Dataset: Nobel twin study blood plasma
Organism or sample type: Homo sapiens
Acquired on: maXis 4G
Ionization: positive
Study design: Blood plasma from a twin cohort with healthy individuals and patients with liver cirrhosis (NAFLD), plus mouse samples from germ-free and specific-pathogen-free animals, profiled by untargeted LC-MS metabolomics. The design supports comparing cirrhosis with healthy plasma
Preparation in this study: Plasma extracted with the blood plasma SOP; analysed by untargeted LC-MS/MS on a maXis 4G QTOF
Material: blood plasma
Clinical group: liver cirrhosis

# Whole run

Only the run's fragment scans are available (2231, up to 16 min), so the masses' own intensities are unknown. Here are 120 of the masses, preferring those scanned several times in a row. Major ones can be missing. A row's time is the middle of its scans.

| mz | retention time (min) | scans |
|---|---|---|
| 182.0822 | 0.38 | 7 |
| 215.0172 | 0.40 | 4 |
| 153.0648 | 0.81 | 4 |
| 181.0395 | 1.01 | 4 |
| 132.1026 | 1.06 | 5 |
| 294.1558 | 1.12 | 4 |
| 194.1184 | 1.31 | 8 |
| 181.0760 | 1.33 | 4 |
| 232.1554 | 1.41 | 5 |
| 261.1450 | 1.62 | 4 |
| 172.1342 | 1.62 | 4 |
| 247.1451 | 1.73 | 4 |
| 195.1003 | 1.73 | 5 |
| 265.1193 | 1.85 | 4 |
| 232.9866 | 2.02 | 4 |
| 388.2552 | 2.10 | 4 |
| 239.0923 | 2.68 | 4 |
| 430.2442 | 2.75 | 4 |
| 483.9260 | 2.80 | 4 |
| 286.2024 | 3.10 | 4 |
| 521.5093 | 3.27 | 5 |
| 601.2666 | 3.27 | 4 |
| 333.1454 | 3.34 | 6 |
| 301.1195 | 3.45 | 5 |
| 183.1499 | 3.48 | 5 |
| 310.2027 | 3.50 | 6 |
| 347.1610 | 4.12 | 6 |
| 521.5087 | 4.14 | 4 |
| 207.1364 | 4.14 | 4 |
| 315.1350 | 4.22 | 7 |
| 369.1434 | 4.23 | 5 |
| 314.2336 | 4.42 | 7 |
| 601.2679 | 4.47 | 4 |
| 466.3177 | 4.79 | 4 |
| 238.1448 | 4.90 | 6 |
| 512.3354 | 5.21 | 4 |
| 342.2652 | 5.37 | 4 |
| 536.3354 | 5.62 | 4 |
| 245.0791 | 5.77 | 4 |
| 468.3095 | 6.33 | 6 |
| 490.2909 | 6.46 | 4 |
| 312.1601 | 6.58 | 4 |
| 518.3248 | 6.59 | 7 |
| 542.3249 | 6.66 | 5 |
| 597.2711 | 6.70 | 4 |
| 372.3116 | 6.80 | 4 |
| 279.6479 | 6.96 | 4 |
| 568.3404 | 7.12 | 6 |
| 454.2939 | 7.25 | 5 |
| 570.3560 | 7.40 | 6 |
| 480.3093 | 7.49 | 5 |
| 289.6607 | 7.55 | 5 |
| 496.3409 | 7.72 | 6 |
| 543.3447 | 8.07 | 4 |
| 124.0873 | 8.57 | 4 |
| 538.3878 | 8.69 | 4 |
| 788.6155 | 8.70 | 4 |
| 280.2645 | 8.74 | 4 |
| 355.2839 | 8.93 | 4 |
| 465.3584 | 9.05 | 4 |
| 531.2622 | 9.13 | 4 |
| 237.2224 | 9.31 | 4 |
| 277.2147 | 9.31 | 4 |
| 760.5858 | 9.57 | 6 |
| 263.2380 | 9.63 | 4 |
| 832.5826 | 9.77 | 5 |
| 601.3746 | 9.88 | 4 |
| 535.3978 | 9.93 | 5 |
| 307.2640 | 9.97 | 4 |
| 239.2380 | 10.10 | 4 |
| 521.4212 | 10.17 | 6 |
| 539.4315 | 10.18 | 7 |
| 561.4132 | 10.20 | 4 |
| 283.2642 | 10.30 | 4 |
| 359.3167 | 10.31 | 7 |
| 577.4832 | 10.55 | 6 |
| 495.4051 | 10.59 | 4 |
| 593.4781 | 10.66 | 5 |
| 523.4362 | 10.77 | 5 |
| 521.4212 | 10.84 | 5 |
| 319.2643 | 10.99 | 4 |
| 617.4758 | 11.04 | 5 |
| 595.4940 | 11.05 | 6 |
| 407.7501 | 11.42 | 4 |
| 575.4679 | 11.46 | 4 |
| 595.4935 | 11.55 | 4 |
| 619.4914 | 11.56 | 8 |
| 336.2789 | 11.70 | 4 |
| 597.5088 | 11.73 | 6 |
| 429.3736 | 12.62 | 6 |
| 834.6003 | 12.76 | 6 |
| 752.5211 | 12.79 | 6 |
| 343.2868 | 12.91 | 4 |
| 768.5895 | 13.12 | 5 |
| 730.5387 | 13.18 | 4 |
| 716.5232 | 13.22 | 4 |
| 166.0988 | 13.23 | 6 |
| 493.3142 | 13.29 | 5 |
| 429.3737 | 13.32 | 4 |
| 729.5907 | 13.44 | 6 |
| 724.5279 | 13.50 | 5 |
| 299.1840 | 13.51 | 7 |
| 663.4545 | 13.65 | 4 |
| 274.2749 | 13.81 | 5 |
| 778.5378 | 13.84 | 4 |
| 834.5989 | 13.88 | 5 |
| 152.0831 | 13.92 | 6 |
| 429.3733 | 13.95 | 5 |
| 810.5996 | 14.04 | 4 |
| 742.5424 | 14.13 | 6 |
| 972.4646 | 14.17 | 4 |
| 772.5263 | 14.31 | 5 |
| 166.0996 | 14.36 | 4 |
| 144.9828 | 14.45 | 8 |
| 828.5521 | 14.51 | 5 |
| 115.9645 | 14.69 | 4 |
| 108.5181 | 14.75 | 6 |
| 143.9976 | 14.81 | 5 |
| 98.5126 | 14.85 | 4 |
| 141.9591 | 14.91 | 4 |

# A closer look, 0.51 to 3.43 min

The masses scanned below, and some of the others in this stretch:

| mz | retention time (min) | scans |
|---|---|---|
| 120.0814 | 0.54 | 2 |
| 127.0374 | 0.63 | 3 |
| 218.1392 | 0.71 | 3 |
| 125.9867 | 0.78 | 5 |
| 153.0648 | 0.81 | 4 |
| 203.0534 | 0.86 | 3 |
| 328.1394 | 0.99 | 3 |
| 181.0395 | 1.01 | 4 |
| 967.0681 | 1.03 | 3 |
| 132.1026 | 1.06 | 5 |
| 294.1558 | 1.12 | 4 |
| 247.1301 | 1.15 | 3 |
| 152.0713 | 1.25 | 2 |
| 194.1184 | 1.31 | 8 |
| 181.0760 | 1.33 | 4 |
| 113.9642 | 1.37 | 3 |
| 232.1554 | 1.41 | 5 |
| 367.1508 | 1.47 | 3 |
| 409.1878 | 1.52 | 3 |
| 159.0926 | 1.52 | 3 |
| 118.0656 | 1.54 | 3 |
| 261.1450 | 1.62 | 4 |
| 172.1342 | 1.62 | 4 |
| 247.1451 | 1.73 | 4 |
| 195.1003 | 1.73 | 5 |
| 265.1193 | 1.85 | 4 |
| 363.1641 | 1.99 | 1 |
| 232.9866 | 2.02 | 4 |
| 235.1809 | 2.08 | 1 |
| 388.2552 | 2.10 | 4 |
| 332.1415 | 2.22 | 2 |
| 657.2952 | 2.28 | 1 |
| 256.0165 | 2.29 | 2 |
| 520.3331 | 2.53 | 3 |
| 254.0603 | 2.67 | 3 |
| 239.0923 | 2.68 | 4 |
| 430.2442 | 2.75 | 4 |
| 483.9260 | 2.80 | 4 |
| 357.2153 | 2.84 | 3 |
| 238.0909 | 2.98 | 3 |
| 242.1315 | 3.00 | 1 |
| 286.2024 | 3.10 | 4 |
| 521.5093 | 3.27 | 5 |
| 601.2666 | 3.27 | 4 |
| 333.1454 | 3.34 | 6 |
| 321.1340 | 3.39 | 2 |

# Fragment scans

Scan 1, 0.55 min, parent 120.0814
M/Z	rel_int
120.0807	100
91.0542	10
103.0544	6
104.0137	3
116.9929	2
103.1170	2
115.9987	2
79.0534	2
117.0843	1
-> Composition C8H10N+; not identified further.
Peaks:
120.0807: C8H10N+ precursor
103.0544: C8H7+
91.0542: C7H7+

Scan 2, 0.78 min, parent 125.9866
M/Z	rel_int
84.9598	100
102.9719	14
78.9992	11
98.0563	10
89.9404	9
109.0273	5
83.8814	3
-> Likely inorganic or metal-containing ion.

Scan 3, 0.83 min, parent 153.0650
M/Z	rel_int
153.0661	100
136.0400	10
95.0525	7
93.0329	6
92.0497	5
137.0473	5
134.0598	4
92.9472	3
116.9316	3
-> Best ion formula, uncertain: C7H9N2O2+. This scan alone may not settle the call.
Possible structures for C7H8N2O2 [M+H]+ (probability):
0.38 N1-Methyl-4-pyridone-3-carboxamide, Cn1ccc(=O)c(C(N)=O)c1
0.62 something else
Peaks:
153.0661: C7H9N2O2+ precursor
137.0473: C7H7NO2+•
136.0400: C7H6NO2+
93.0329: C6H5O+
92.0497: C6H6N+

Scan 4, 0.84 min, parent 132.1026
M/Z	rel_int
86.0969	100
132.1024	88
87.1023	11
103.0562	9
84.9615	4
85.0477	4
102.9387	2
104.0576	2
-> [M+H]+ of C6H13NO2; a weak lead is Leucine, CC(C)CC(N)C(=O)O or something close to it. Class: Carboxylic acids and derivatives.
Peaks:
132.1024: C6H14NO2+ precursor
86.0969: C5H12N+

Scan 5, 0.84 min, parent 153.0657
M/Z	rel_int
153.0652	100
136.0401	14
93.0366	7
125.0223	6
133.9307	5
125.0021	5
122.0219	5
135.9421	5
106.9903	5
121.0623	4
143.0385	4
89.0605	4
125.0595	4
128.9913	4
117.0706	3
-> [M+H]+ of C7H8N2O2; a weak lead is N1-Methyl-4-pyridone-3-carboxamide, Cn1ccc(=O)c(C(N)=O)c1 or something close to it.

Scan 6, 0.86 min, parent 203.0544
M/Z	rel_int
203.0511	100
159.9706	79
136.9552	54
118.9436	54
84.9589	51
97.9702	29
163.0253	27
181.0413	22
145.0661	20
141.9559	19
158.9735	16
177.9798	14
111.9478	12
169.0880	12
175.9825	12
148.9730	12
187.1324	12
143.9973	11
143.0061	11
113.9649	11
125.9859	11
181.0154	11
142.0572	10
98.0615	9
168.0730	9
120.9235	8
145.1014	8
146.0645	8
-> Small ions: 98.0615 C5H8NO+.

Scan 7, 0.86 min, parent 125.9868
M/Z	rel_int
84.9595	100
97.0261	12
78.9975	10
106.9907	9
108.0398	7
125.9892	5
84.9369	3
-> Likely inorganic or metal-containing ion.

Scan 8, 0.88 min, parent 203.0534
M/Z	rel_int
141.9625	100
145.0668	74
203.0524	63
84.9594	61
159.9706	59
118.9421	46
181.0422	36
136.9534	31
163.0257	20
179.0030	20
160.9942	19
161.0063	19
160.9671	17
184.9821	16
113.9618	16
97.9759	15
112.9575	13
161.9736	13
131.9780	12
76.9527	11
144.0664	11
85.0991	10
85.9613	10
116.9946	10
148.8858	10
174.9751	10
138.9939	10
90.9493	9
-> Mass differences fit C3H6 to 161.0063.

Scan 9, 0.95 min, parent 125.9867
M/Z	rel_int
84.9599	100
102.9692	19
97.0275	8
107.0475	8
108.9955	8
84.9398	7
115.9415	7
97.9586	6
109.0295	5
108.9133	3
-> Reads as calcium adduct ion (CaC3H4NO2+). This scan alone may not settle the call.

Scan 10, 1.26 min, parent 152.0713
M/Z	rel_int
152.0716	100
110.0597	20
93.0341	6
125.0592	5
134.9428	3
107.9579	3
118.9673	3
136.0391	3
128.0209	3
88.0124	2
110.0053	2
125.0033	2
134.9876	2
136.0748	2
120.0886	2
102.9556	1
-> Ion C8H10NO2+, likely [M+H]+ of C8H9NO2; structure open.
Possible structures for C8H9NO2 [M+H]+ (probability):
0.08 N-[(E)-2-(furan-3-yl)ethenyl]acetamide, CC(=O)NC=Cc1ccoc1
0.04 Acetaminophen, CC(=O)Nc1ccc(O)cc1
0.03 N-(6-oxocyclohexa-1,4-dien-1-yl)acetamide, CC(=O)NC1=CCC=CC1=O
0.85 something else
Peaks:
152.0716: C8H10NO2+ precursor
136.0391: C7H6NO2+
125.0592: C7H9O2+
110.0597: C6H8NO+
93.0341: C6H5O+

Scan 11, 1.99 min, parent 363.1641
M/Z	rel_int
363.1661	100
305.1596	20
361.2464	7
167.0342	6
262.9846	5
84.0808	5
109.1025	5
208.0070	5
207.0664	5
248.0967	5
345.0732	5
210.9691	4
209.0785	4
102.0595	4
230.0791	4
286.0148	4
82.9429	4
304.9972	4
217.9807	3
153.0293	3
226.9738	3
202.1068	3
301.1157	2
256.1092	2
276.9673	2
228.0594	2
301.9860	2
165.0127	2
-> Small ions: 109.1025 C8H13+, 84.0808 C5H10N+. Commonly read as 84.0808 (lysine or pipecolate immonium), though other structures fit.

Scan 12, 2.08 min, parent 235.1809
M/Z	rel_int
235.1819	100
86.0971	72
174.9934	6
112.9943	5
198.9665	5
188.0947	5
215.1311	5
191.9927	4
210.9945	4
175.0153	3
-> Ion C14H23N2O+, likely [M+H]+ of C14H22N2O; structure open. Class: Benzene and substituted derivatives.
Peaks:
235.1819: C14H23N2O+ precursor
86.0971: C5H12N+

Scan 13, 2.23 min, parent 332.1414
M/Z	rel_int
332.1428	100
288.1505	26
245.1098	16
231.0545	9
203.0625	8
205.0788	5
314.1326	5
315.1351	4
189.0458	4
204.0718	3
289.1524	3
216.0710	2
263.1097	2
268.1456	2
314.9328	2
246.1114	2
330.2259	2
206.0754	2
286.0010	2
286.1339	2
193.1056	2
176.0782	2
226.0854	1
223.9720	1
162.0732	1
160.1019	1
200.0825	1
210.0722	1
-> Ion C17H19FN3O3+, likely [M+H]+ of C17H18FN3O3; structure open. Class: Quinolines and derivatives.
Peaks:
332.1428: C17H19FN3O3+ precursor
314.1326: C17H17FN3O2+
288.1505: C16H19FN3O+
263.1097: C15H16FO3+
210.0722: C14H9FN+
205.0788: C11H10FN2O+
189.0458: C10H6FN2O+

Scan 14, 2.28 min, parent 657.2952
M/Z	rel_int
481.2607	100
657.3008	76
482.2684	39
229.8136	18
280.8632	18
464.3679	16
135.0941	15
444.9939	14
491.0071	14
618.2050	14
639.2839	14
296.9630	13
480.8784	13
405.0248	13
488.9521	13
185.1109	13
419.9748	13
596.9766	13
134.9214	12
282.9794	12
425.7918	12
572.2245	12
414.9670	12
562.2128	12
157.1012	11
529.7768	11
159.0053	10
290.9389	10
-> Best ion formula, uncertain: C26H50NaO17+. This scan alone may not settle the call.

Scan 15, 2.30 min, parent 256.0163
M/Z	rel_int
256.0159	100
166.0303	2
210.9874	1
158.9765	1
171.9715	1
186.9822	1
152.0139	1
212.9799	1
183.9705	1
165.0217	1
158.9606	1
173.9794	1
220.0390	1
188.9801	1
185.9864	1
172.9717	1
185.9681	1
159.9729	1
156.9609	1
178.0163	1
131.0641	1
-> lamotrigine, Nc1nnc(-c2cccc(Cl)c2Cl)c(N)n1; C9H7Cl2N5, [M+H]+. No standard was run. Class: Benzene and substituted derivatives.
Possible structures for C9H7Cl2N5 [M+H]+ (probability):
0.93 lamotrigine, Nc1nnc(-c2cccc(Cl)c2Cl)c(N)n1
0.07 something else
Peaks:
256.0159: C9H8Cl2N5+ precursor
220.0390: C9H7ClN5+
186.9822: C7H5Cl2N2+
178.0163: C8H5ClN3+
171.9715: C7H4Cl2N+
166.0303: C8H7ClN2+•
165.0217: C8H6ClN2+
159.9729: C6H4Cl2N+
152.0139: C7H5ClN2+•

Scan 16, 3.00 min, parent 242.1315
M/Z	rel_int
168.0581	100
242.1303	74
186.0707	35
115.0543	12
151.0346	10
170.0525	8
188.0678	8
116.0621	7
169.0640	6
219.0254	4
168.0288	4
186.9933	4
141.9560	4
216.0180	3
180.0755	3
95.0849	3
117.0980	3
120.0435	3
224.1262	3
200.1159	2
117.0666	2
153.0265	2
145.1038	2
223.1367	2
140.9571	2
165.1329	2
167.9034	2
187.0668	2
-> [M+H]+ of C13H20ClNO; best candidate, uncertain: threo-Dihydrobupropion, CC(NC(C)(C)C)C(O)c1cccc(Cl)c1.
Possible structures for C13H20ClNO [M+H]+ (probability):
0.56 threo-Dihydrobupropion, CC(NC(C)(C)C)C(O)c1cccc(Cl)c1
0.03 2-(tert-butylamino)-1-(4-chlorophenyl)propan-1-ol, CC(NC(C)(C)C)C(O)c1ccc(Cl)cc1
0.03 CC(NC(C)(C)C)C(O)c1ccccc1Cl (in silico)
0.38 something else
Peaks:
242.1303: C13H21ClNO+ precursor
168.0581: C9H11ClN+
115.0543: C9H7+

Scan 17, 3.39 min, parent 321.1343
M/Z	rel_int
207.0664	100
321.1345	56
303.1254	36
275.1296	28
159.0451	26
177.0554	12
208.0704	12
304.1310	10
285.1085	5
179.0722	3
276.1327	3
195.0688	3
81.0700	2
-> Formula C17H20O6, ion [M+H]+. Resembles mycophenolic acid (COc1c(C)c2c(c(O)c1CC=C(C)CCC(=O)O)C(=O)OC2) but not peak for peak; possibly an isomer.
Peaks:
321.1345: C17H21O6+ precursor
303.1254: C17H19O5+
275.1296: C16H19O4+
207.0664: C11H11O4+
179.0722: C10H11O3+
177.0554: C10H9O3+
159.0451: C10H7O2+
81.0700: C6H9+

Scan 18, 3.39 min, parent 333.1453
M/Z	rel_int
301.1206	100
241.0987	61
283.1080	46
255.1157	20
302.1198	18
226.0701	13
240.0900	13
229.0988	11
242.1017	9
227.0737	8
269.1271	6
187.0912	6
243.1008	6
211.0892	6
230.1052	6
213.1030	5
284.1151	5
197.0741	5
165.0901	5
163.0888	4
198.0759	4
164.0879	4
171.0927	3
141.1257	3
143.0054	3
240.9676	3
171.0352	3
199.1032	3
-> Ion C17H21N2O5+, likely [M+H]+ of C17H20N2O5; structure open.
Peaks:
301.1206: C16H17N2O4+
283.1080: C16H15N2O3+
241.0987: C14H13N2O2+
240.0900: C14H12N2O2+•
229.0988: C13H13N2O2+
213.1030: C13H13N2O+

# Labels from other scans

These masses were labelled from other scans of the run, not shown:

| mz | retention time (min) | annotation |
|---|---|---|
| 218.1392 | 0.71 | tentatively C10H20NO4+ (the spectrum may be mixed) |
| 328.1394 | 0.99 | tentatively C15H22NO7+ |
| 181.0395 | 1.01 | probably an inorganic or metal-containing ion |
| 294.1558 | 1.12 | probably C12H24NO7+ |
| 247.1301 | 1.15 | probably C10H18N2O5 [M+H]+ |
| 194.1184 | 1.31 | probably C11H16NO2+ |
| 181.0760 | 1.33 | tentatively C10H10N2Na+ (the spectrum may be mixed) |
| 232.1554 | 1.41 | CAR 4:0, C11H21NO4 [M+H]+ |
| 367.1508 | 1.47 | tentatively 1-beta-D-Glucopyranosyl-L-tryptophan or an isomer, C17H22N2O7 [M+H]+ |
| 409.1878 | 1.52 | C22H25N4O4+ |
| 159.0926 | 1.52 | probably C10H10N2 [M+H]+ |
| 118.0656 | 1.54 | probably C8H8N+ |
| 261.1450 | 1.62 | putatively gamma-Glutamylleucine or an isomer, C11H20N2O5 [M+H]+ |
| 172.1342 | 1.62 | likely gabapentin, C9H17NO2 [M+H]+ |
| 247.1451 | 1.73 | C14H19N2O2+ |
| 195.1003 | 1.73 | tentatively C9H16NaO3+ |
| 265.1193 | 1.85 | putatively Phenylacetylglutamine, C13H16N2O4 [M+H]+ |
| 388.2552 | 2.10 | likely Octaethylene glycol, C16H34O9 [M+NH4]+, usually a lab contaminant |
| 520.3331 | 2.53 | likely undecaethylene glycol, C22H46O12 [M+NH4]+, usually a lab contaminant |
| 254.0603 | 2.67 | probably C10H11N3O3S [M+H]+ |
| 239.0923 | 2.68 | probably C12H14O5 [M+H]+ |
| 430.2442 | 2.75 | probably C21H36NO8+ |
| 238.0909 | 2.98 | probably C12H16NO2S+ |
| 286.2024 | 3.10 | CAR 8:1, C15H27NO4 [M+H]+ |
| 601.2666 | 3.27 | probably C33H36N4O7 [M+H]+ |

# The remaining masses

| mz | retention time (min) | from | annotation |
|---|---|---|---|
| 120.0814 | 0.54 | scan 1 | C8H10N+ |
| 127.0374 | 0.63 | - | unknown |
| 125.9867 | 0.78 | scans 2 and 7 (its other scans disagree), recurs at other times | probably an inorganic or metal-containing ion (perhaps background, or a peak's tail) |
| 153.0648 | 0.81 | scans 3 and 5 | tentatively N1-Methyl-4-pyridone-3-carboxamide or an isomer, C7H8N2O2 [M+H]+ |
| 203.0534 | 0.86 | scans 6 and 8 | unknown |
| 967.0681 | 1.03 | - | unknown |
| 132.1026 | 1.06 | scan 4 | tentatively Leucine or an isomer, C6H13NO2 [M+H]+ |
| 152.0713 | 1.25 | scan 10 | probably C8H9NO2 [M+H]+ |
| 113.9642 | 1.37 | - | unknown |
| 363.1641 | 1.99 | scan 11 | unknown |
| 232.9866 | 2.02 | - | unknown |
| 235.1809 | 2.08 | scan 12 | probably C14H22N2O [M+H]+ |
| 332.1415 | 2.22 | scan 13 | probably C17H18FN3O3 [M+H]+ |
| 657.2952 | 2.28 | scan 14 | tentatively C26H50NaO17+ |
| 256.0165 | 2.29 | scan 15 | lamotrigine, C9H7Cl2N5 [M+H]+ |
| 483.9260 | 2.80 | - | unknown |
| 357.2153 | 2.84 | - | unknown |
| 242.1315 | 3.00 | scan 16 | tentatively threo-Dihydrobupropion, C13H20ClNO [M+H]+ |
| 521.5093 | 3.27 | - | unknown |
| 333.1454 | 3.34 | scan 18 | probably C17H20N2O5 [M+H]+ |
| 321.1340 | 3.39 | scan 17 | tentatively mycophenolic acid or an isomer, C17H20O6 [M+H]+ |